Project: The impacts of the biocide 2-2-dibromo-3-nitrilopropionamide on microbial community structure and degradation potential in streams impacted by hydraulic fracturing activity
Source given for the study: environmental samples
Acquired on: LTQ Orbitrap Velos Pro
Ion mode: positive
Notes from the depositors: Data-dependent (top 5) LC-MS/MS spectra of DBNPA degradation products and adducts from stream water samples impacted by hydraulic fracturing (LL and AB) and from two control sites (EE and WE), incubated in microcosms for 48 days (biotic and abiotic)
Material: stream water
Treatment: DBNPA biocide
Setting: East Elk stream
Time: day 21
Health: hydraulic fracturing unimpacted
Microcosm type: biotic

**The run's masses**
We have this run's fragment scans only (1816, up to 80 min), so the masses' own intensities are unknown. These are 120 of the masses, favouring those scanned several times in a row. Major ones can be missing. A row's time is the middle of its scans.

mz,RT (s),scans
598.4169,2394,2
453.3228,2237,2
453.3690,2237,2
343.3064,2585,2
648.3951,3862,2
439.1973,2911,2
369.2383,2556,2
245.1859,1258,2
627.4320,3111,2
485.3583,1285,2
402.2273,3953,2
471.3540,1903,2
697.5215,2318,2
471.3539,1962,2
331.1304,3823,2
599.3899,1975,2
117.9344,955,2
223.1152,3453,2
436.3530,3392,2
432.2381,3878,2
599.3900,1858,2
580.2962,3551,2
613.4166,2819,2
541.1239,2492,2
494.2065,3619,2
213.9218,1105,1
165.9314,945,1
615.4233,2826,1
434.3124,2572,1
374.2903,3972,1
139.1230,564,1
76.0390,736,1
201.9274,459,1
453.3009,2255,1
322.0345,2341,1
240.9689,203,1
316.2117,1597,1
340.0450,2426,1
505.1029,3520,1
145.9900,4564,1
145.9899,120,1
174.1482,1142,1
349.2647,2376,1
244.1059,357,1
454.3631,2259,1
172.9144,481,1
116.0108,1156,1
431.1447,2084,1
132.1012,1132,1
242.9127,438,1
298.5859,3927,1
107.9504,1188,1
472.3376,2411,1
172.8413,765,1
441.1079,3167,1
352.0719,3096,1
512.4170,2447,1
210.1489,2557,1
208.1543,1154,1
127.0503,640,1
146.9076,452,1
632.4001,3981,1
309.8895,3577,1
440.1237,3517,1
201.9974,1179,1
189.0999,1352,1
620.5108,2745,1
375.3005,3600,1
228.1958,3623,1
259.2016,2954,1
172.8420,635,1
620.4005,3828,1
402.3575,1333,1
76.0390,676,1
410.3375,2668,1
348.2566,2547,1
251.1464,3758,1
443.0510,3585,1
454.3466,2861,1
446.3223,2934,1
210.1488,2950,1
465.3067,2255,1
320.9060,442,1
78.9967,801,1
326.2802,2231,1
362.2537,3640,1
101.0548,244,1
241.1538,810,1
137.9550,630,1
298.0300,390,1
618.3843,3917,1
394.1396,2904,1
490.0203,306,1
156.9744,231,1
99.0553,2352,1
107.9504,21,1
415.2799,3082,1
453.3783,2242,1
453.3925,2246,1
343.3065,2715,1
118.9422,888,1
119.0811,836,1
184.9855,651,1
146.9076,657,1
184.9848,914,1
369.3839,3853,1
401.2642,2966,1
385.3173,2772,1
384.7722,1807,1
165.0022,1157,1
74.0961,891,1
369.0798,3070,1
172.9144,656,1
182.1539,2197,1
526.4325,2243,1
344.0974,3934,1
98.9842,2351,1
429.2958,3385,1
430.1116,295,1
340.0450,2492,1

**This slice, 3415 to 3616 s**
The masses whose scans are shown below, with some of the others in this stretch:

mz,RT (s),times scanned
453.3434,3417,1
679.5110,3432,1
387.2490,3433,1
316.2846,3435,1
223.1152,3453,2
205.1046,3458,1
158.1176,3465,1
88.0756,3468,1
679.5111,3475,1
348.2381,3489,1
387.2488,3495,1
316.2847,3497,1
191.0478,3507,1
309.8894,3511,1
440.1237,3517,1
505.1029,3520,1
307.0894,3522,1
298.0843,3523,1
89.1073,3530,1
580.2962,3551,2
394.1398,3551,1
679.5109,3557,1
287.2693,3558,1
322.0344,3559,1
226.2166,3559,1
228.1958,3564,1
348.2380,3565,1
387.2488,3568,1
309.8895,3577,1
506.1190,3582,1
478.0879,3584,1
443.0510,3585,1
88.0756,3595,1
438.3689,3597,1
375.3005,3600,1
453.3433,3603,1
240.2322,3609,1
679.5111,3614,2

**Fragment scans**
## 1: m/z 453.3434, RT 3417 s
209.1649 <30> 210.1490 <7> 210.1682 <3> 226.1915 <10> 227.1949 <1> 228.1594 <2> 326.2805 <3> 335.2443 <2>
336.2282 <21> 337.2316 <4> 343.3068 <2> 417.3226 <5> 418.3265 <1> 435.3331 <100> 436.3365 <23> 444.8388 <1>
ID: Composition C24H45N4O4+; not identified further. Likely class: Lactams.
Peaks:
  209.1649 C12H21N2O+
  210.1490 C12H20NO2+
  226.1915 C12H24N3O+
  336.2282 C18H30N3O3+
  417.3226 C24H41N4O2+ loss of 2 H2O
  435.3331 C24H43N4O3+ loss of H2O

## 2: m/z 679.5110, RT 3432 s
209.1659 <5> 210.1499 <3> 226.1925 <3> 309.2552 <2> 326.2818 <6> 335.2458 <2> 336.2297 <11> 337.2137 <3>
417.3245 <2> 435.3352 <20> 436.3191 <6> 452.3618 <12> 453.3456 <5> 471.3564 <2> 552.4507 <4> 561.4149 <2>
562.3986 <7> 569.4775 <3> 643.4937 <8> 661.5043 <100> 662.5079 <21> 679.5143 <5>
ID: [M+H]+ of C36H66N6O6; a weak lead is O=C1CCCCC(=O)NCCCCCCNC(=O)CCCCC(=O)NCCCCCCNC(=O)CCCCC(=O)NCCCCCCN1 or something close to it.
Peaks:
  209.1659 C12H21N2O+
  435.3352 C24H43N4O3+
  436.3191 C24H42N3O4+
  452.3618 C24H46N5O3+
  453.3456 C24H45N4O4+
  562.3986 C30H52N5O5+
  643.4937 C36H63N6O4+ loss of 2 H2O
  661.5043 C36H65N6O5+ loss of H2O
  679.5143 C36H67N6O6+ precursor
Chance of each structure for C36H66N6O6 [M+H]+:
  0.38 O=C1CCCCC(=O)NCCCCCCNC(=O)CCCCC(=O)NCCCCCCNC(=O)CCCCC(=O)NCCCCCCN1
  0.62 other

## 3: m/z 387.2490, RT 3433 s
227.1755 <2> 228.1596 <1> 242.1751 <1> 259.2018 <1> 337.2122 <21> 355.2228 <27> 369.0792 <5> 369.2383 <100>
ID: Ion C19H35N2O6+, likely [M+H]+ of C19H34N2O6; structure open.
Peaks:
  337.2122 C18H29N2O4+
  355.2228 C18H31N2O5+ loss of CH4O
  369.2383 C19H33N2O5+ loss of H2O
Chance of each structure for C19H34N2O6 [M+H]+:
  0.14 COC(=O)CCCCC(=O)NCCCCCCNC(=O)CCCCC(=O)O (in silico)
  0.86 other

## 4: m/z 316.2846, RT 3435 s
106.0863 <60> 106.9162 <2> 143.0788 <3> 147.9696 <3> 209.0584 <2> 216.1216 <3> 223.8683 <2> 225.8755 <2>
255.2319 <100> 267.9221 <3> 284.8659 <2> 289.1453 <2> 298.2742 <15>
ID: [M+H]+ of C18H37NO3; a weak lead is N,N-bis(2-hydroxyethyl)tetradecanamide, CCCCCCCCCCCCCC(=O)N(CCO)CCO or something close to it.
Peaks:
  106.0863 C4H12NO2+
  255.2319 C16H31O2+ loss of C2H7NO
  298.2742 C18H36NO2+ loss of H2O
Chance of each structure for C18H37NO3 [M+H]+:
  0.42 N,N-bis(2-hydroxyethyl)tetradecanamide, CCCCCCCCCCCCCC(=O)N(CCO)CCO
  0.58 other

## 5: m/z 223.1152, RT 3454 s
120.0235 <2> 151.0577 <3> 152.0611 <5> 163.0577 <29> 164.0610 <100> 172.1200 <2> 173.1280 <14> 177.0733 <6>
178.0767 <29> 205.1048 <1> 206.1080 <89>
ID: Composition C13H19OS+; not identified further. This scan alone may not settle the call. Some main peaks are unassigned, so the spectrum may be mixed.

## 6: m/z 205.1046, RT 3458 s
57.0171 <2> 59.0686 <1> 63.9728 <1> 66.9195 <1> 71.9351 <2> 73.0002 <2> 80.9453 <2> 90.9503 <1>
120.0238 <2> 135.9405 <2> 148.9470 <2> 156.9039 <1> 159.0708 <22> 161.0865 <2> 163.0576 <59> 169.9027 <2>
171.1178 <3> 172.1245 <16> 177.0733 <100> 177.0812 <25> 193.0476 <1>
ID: Tentative composition C13H17S+. The call may need more than this one scan.
Peaks:
  163.0576 C10H11S+ loss of C3H6
  172.1245 C13H16+•
  177.0733 C11H13S+ loss of C2H4

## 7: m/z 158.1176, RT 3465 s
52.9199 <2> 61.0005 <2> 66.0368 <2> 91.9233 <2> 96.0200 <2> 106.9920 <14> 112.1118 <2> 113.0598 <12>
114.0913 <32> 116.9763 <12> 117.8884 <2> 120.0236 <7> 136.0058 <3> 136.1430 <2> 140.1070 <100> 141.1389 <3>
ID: Tentative composition C8H16NO2+. The call may need more than this one scan.
Peaks:
  113.0598 C6H9O2+ loss of C2H7N
  114.0913 C6H12NO+ loss of C2H4O
  140.1070 C8H14NO+ loss of H2O

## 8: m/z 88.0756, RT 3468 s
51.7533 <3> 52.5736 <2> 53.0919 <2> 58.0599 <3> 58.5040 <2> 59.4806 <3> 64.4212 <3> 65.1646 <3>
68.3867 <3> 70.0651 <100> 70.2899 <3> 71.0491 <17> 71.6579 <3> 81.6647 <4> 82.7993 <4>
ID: Ion C4H10NO+, likely [M+H]+ of C4H9NO; structure open.
Peaks:
  70.0651 C4H8N+ loss of H2O
  71.0491 C4H7O+ loss of NH3
Chance of each structure for C4H9NO [M+H]+:
  0.26 3-aminobut-3-en-2-ol, C=C(N)C(C)O
  0.14 2-methylazetidin-2-ol, CC1(O)CCN1
  0.09 3-methylazetidin-2-ol, CC1CNC1O
  0.05 2-(1-Aziridinyl)ethanol, OCCN1CC1
  0.04 1-iminobutan-2-ol, CCC(O)C=N
  0.42 other

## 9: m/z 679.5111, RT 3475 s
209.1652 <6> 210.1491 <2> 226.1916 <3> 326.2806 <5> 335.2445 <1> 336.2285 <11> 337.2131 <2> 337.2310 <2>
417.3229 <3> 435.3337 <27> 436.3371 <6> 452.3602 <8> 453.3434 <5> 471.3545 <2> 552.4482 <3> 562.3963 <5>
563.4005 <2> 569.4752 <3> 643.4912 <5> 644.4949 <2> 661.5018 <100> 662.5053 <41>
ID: Ion C36H67N6O6+, likely [M+H]+ of C36H66N6O6; structure open.
Peaks:
  209.1652 C12H21N2O+
  326.2806 C18H36N3O2+
  336.2285 C18H30N3O3+
  435.3337 C24H43N4O3+
  452.3602 C24H46N5O3+
  453.3434 C24H45N4O4+
  562.3963 C30H52N5O5+
  643.4912 C36H63N6O4+ loss of 2 H2O
  661.5018 C36H65N6O5+ loss of H2O
Chance of each structure for C36H66N6O6 [M+H]+:
  0.16 O=C1CCCCC(=O)NCCCCCCNC(=O)CCCCC(=O)NCCCCCCNC(=O)CCCCC(=O)NCCCCCCN1
  0.84 other

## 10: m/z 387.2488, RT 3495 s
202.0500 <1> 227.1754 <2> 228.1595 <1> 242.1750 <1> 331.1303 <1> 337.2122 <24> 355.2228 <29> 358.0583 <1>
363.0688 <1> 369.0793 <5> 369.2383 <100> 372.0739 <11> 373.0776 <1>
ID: Ion C19H35N2O6+, likely [M+H]+ of C19H34N2O6; structure open.
Peaks:
  337.2122 C18H29N2O4+
  355.2228 C18H31N2O5+ loss of CH4O
  369.2383 C19H33N2O5+ loss of H2O
Chance of each structure for C19H34N2O6 [M+H]+:
  0.14 COC(=O)CCCCC(=O)NCCCCCCNC(=O)CCCCC(=O)O (in silico)
  0.86 other

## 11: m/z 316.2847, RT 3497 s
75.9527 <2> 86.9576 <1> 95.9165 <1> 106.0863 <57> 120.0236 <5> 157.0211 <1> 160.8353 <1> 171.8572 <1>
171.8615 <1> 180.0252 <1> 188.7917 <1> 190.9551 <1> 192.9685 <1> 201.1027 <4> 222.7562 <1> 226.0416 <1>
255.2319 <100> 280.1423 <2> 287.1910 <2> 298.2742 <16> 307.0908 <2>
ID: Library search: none. Candidate ion formulas, none certain: C18H38NO3+ 0.91. Top candidate: [M+H]+ of C18H37NO3. Under C18H38NO3+: peaks explained: 298.2742 C18H36NO2+, 255.2319 C16H31O2+, 106.0863 C4H12NO2+. Precursor loses H2O to 298.2742.

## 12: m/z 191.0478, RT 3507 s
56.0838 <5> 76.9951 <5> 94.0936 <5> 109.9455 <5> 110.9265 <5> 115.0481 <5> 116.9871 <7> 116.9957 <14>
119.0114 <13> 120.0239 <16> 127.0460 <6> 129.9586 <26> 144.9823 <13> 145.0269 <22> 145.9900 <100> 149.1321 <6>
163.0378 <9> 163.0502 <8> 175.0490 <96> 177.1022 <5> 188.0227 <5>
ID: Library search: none. No confident formula. Precursor loses C2H7N to 145.9900.

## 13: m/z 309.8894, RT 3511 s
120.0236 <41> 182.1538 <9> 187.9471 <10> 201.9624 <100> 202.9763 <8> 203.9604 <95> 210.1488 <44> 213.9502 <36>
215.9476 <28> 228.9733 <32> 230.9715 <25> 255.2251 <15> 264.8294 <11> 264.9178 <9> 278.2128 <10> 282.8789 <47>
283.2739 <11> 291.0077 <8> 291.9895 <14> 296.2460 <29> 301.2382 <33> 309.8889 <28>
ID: Reads as inorganic or metal-containing ion.

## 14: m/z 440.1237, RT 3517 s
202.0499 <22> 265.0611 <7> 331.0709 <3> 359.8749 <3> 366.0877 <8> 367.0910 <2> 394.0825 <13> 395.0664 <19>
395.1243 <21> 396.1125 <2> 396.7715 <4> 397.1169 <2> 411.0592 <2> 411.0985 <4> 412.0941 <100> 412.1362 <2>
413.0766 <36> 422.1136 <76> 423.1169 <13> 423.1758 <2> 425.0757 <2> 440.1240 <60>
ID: Ion C25H18N3O5+, likely [M+H]+ of C25H17N3O5; structure open.
Peaks:
  202.0499 C11H8NO3+
  265.0611 C15H9N2O3+
  366.0877 C22H12N3O3+ loss of C3H6O2
  394.0825 C23H12N3O4+ loss of C2H6O
  395.1243 C24H17N3O3+•
  411.0985 C24H15N2O5+ loss of CH3N
  412.0941 C23H14N3O5+ loss of C2H4
  422.1136 C25H16N3O4+ loss of H2O
  440.1240 C25H18N3O5+ precursor

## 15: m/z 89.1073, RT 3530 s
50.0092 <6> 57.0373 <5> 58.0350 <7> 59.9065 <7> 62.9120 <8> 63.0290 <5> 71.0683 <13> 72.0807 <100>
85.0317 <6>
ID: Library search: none. Candidate ion formulas, none certain: C4H13N2+ 0.46. Precursor loses NH3 to 72.0807.

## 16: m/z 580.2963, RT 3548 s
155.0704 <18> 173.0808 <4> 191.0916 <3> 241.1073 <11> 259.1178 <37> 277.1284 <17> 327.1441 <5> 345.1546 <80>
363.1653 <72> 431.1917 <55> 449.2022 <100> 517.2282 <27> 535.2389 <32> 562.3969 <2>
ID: Ion C26H46NO13+, likely [M+NH4]+ of C26H42O13; structure open.
Peaks:
  155.0704 C8H11O3+
  241.1073 C12H17O5+
  259.1178 C12H19O6+
  277.1284 C12H21O7+
  327.1441 C16H23O7+
  345.1546 C16H25O8+
  363.1653 C16H27O9+
  431.1917 C20H31O10+
  449.2022 C20H33O11+
  517.2282 C24H37O12+
  535.2389 C24H39O13+ loss of C2H7N
Chance of each structure for C26H42O13 [M+NH4]+:
  0.18 CCOC(=O)CC(C)OC(=O)CC(C)OC(=O)CC(C)OC(=O)CC(C)OC(=O)CC(C)OC(=O)CC(C)O (in silico)
  0.82 other

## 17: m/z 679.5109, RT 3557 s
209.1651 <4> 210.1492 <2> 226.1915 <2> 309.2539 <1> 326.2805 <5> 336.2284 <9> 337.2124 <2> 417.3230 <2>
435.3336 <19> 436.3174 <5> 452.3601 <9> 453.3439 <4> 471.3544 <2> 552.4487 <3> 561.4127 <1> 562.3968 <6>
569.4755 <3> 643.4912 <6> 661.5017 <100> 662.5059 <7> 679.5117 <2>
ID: [M+H]+ of C36H66N6O6; a weak lead is O=C1CCCCC(=O)NCCCCCCNC(=O)CCCCC(=O)NCCCCCCNC(=O)CCCCC(=O)NCCCCCCN1 or something close to it.
Peaks:
  209.1651 C12H21N2O+
  326.2805 C18H36N3O2+
  336.2284 C18H30N3O3+
  435.3336 C24H43N4O3+
  436.3174 C24H42N3O4+
  452.3601 C24H46N5O3+
  562.3968 C30H52N5O5+
  643.4912 C36H63N6O4+ loss of 2 H2O
  661.5017 C36H65N6O5+ loss of H2O
  679.5117 C36H67N6O6+ precursor
Chance of each structure for C36H66N6O6 [M+H]+:
  0.38 O=C1CCCCC(=O)NCCCCCCNC(=O)CCCCC(=O)NCCCCCCNC(=O)CCCCC(=O)NCCCCCCN1
  0.62 other

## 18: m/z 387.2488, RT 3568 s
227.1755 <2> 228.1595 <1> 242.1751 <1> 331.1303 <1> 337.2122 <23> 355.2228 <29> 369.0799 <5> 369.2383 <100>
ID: Ion C19H35N2O6+, likely [M+H]+ of C19H34N2O6; structure open.
Peaks:
  337.2122 C18H29N2O4+
  355.2228 C18H31N2O5+ loss of CH4O
  369.2383 C19H33N2O5+ loss of H2O
Chance of each structure for C19H34N2O6 [M+H]+:
  0.14 COC(=O)CCCCC(=O)NCCCCCCNC(=O)CCCCC(=O)O (in silico)
  0.86 other

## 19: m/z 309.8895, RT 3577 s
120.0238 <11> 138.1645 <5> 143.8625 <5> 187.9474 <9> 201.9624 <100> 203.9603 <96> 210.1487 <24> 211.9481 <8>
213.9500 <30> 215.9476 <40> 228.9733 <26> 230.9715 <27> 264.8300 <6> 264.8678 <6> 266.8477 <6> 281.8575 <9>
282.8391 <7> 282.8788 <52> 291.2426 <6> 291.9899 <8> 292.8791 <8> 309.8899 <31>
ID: Reads as inorganic or metal-containing ion.

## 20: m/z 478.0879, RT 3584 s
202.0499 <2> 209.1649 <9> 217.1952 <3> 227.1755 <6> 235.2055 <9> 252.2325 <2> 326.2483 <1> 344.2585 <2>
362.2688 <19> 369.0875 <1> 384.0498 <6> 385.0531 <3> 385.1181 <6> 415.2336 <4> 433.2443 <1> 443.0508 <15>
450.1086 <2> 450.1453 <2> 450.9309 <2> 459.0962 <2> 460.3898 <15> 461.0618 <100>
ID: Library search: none. Candidate ion formulas, none certain: C22H26BrClN3O2+ 0.26. Precursor loses NH3 to 461.0618, H2O + NH3 to 443.0508.

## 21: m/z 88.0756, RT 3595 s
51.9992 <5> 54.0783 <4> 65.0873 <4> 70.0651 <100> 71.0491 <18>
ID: Ion C4H10NO+, likely [M+H]+ of C4H9NO; structure open.
Peaks:
  70.0651 C4H8N+ loss of H2O
  71.0491 C4H7O+ loss of NH3
Chance of each structure for C4H9NO [M+H]+:
  0.18 3-aminobut-3-en-2-ol, C=C(N)C(C)O
  0.17 2-methylazetidin-2-ol, CC1(O)CCN1
  0.07 3-methylazetidin-2-ol, CC1CNC1O
  0.03 2-(1-Aziridinyl)ethanol, OCCN1CC1
  0.55 other

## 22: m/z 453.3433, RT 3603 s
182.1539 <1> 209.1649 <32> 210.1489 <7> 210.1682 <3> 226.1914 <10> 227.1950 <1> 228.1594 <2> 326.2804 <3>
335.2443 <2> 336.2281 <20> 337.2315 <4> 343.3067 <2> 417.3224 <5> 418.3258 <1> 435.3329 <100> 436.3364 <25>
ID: Composition C24H45N4O4+; not identified further. Likely class: Lactams.
Peaks:
  209.1649 C12H21N2O+
  210.1489 C12H20NO2+
  226.1914 C12H24N3O+
  336.2281 C18H30N3O3+
  417.3224 C24H41N4O2+ loss of 2 H2O
  435.3329 C24H43N4O3+ loss of H2O

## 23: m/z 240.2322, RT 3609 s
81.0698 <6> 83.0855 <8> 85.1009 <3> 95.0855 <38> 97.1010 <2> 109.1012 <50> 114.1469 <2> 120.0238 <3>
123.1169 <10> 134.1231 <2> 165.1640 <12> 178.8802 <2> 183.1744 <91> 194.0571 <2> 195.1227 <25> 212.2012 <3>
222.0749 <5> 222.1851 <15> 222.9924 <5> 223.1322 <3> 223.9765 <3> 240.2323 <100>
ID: Tentative composition C15H30NO+.
Peaks:
  81.0698 C6H9+
  83.0855 C6H11+
  95.0855 C7H11+
  109.1012 C8H13+
  123.1169 C9H15+
  165.1640 C12H21+ loss of C3H9NO
  183.1744 C12H23O+ loss of C3H7N
  240.2323 C15H30NO+ precursor

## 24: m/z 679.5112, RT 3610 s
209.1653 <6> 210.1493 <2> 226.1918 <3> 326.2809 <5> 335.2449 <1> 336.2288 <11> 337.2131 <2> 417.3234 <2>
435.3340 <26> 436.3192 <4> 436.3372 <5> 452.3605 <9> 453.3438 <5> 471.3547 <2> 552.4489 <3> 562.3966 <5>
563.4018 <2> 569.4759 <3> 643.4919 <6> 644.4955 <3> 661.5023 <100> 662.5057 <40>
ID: Ion C36H67N6O6+, likely [M+H]+ of C36H66N6O6; structure open.
Peaks:
  209.1653 C12H21N2O+
  326.2809 C18H36N3O2+
  336.2288 C18H30N3O3+
  435.3340 C24H43N4O3+
  436.3192 C24H42N3O4+
  452.3605 C24H46N5O3+
  453.3438 C24H45N4O4+
  562.3966 C30H52N5O5+
  643.4919 C36H63N6O4+ loss of 2 H2O
  661.5023 C36H65N6O5+ loss of H2O
Chance of each structure for C36H66N6O6 [M+H]+:
  0.16 O=C1CCCCC(=O)NCCCCCCNC(=O)CCCCC(=O)NCCCCCCNC(=O)CCCCC(=O)NCCCCCCN1
  0.84 other

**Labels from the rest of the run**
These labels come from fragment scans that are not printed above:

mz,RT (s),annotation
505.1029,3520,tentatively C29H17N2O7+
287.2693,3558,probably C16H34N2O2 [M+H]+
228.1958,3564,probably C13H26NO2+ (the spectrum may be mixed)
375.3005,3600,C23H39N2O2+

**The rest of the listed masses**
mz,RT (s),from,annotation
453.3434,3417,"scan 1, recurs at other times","C24H45N4O4+ (perhaps background, or a peak's tail)"
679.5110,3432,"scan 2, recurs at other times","tentatively O=C1CCCCC(=O)NCCCCCCNC(=O)CCCCC(=O)NCCCCCCNC(=O)CCCCC(=O)NCCCCCCN1 or an isomer, C36H66N6O6 [M+H]+, usually a lab contaminant (perhaps background, or a peak's tail)"
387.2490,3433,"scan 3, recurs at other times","probably C19H34N2O6 [M+H]+ (perhaps background, or a peak's tail)"
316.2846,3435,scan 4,"tentatively N,N-bis(2-hydroxyethyl)tetradecanamide or an isomer, C18H37NO3 [M+H]+, usually a lab contaminant"
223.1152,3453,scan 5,probably C13H19OS+ (the spectrum may be mixed)
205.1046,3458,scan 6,tentatively C13H17S+
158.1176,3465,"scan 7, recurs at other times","tentatively C8H16NO2+ (perhaps background, or a peak's tail)"
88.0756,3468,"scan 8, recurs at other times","probably C4H9NO [M+H]+ (perhaps background, or a peak's tail)"
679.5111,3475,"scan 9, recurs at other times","probably C36H66N6O6 [M+H]+ (perhaps background, or a peak's tail)"
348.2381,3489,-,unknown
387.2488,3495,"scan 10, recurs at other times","probably C19H34N2O6 [M+H]+ (perhaps background, or a peak's tail)"
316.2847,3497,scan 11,unknown
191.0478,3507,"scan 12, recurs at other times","unknown (perhaps background, or a peak's tail)"
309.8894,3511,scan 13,probably an inorganic or metal-containing ion
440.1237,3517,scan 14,probably C25H17N3O5 [M+H]+
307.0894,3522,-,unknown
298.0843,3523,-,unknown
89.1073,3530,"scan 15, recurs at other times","unknown (perhaps background, or a peak's tail)"
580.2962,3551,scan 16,probably C26H42O13 [M+NH4]+
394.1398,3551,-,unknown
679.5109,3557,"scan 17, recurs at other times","tentatively O=C1CCCCC(=O)NCCCCCCNC(=O)CCCCC(=O)NCCCCCCNC(=O)CCCCC(=O)NCCCCCCN1 or an isomer, C36H66N6O6 [M+H]+, usually a lab contaminant (perhaps background, or a peak's tail)"
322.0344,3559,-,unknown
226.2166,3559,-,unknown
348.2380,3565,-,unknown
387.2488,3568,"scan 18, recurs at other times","probably C19H34N2O6 [M+H]+ (perhaps background, or a peak's tail)"
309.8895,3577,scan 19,probably an inorganic or metal-containing ion
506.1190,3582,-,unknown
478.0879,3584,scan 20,unknown
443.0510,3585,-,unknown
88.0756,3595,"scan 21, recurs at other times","probably C4H9NO [M+H]+ (perhaps background, or a peak's tail)"
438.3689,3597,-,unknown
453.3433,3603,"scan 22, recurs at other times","C24H45N4O4+ (perhaps background, or a peak's tail)"
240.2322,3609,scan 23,tentatively C15H30NO+
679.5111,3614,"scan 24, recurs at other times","probably C36H66N6O6 [M+H]+ (perhaps background, or a peak's tail)"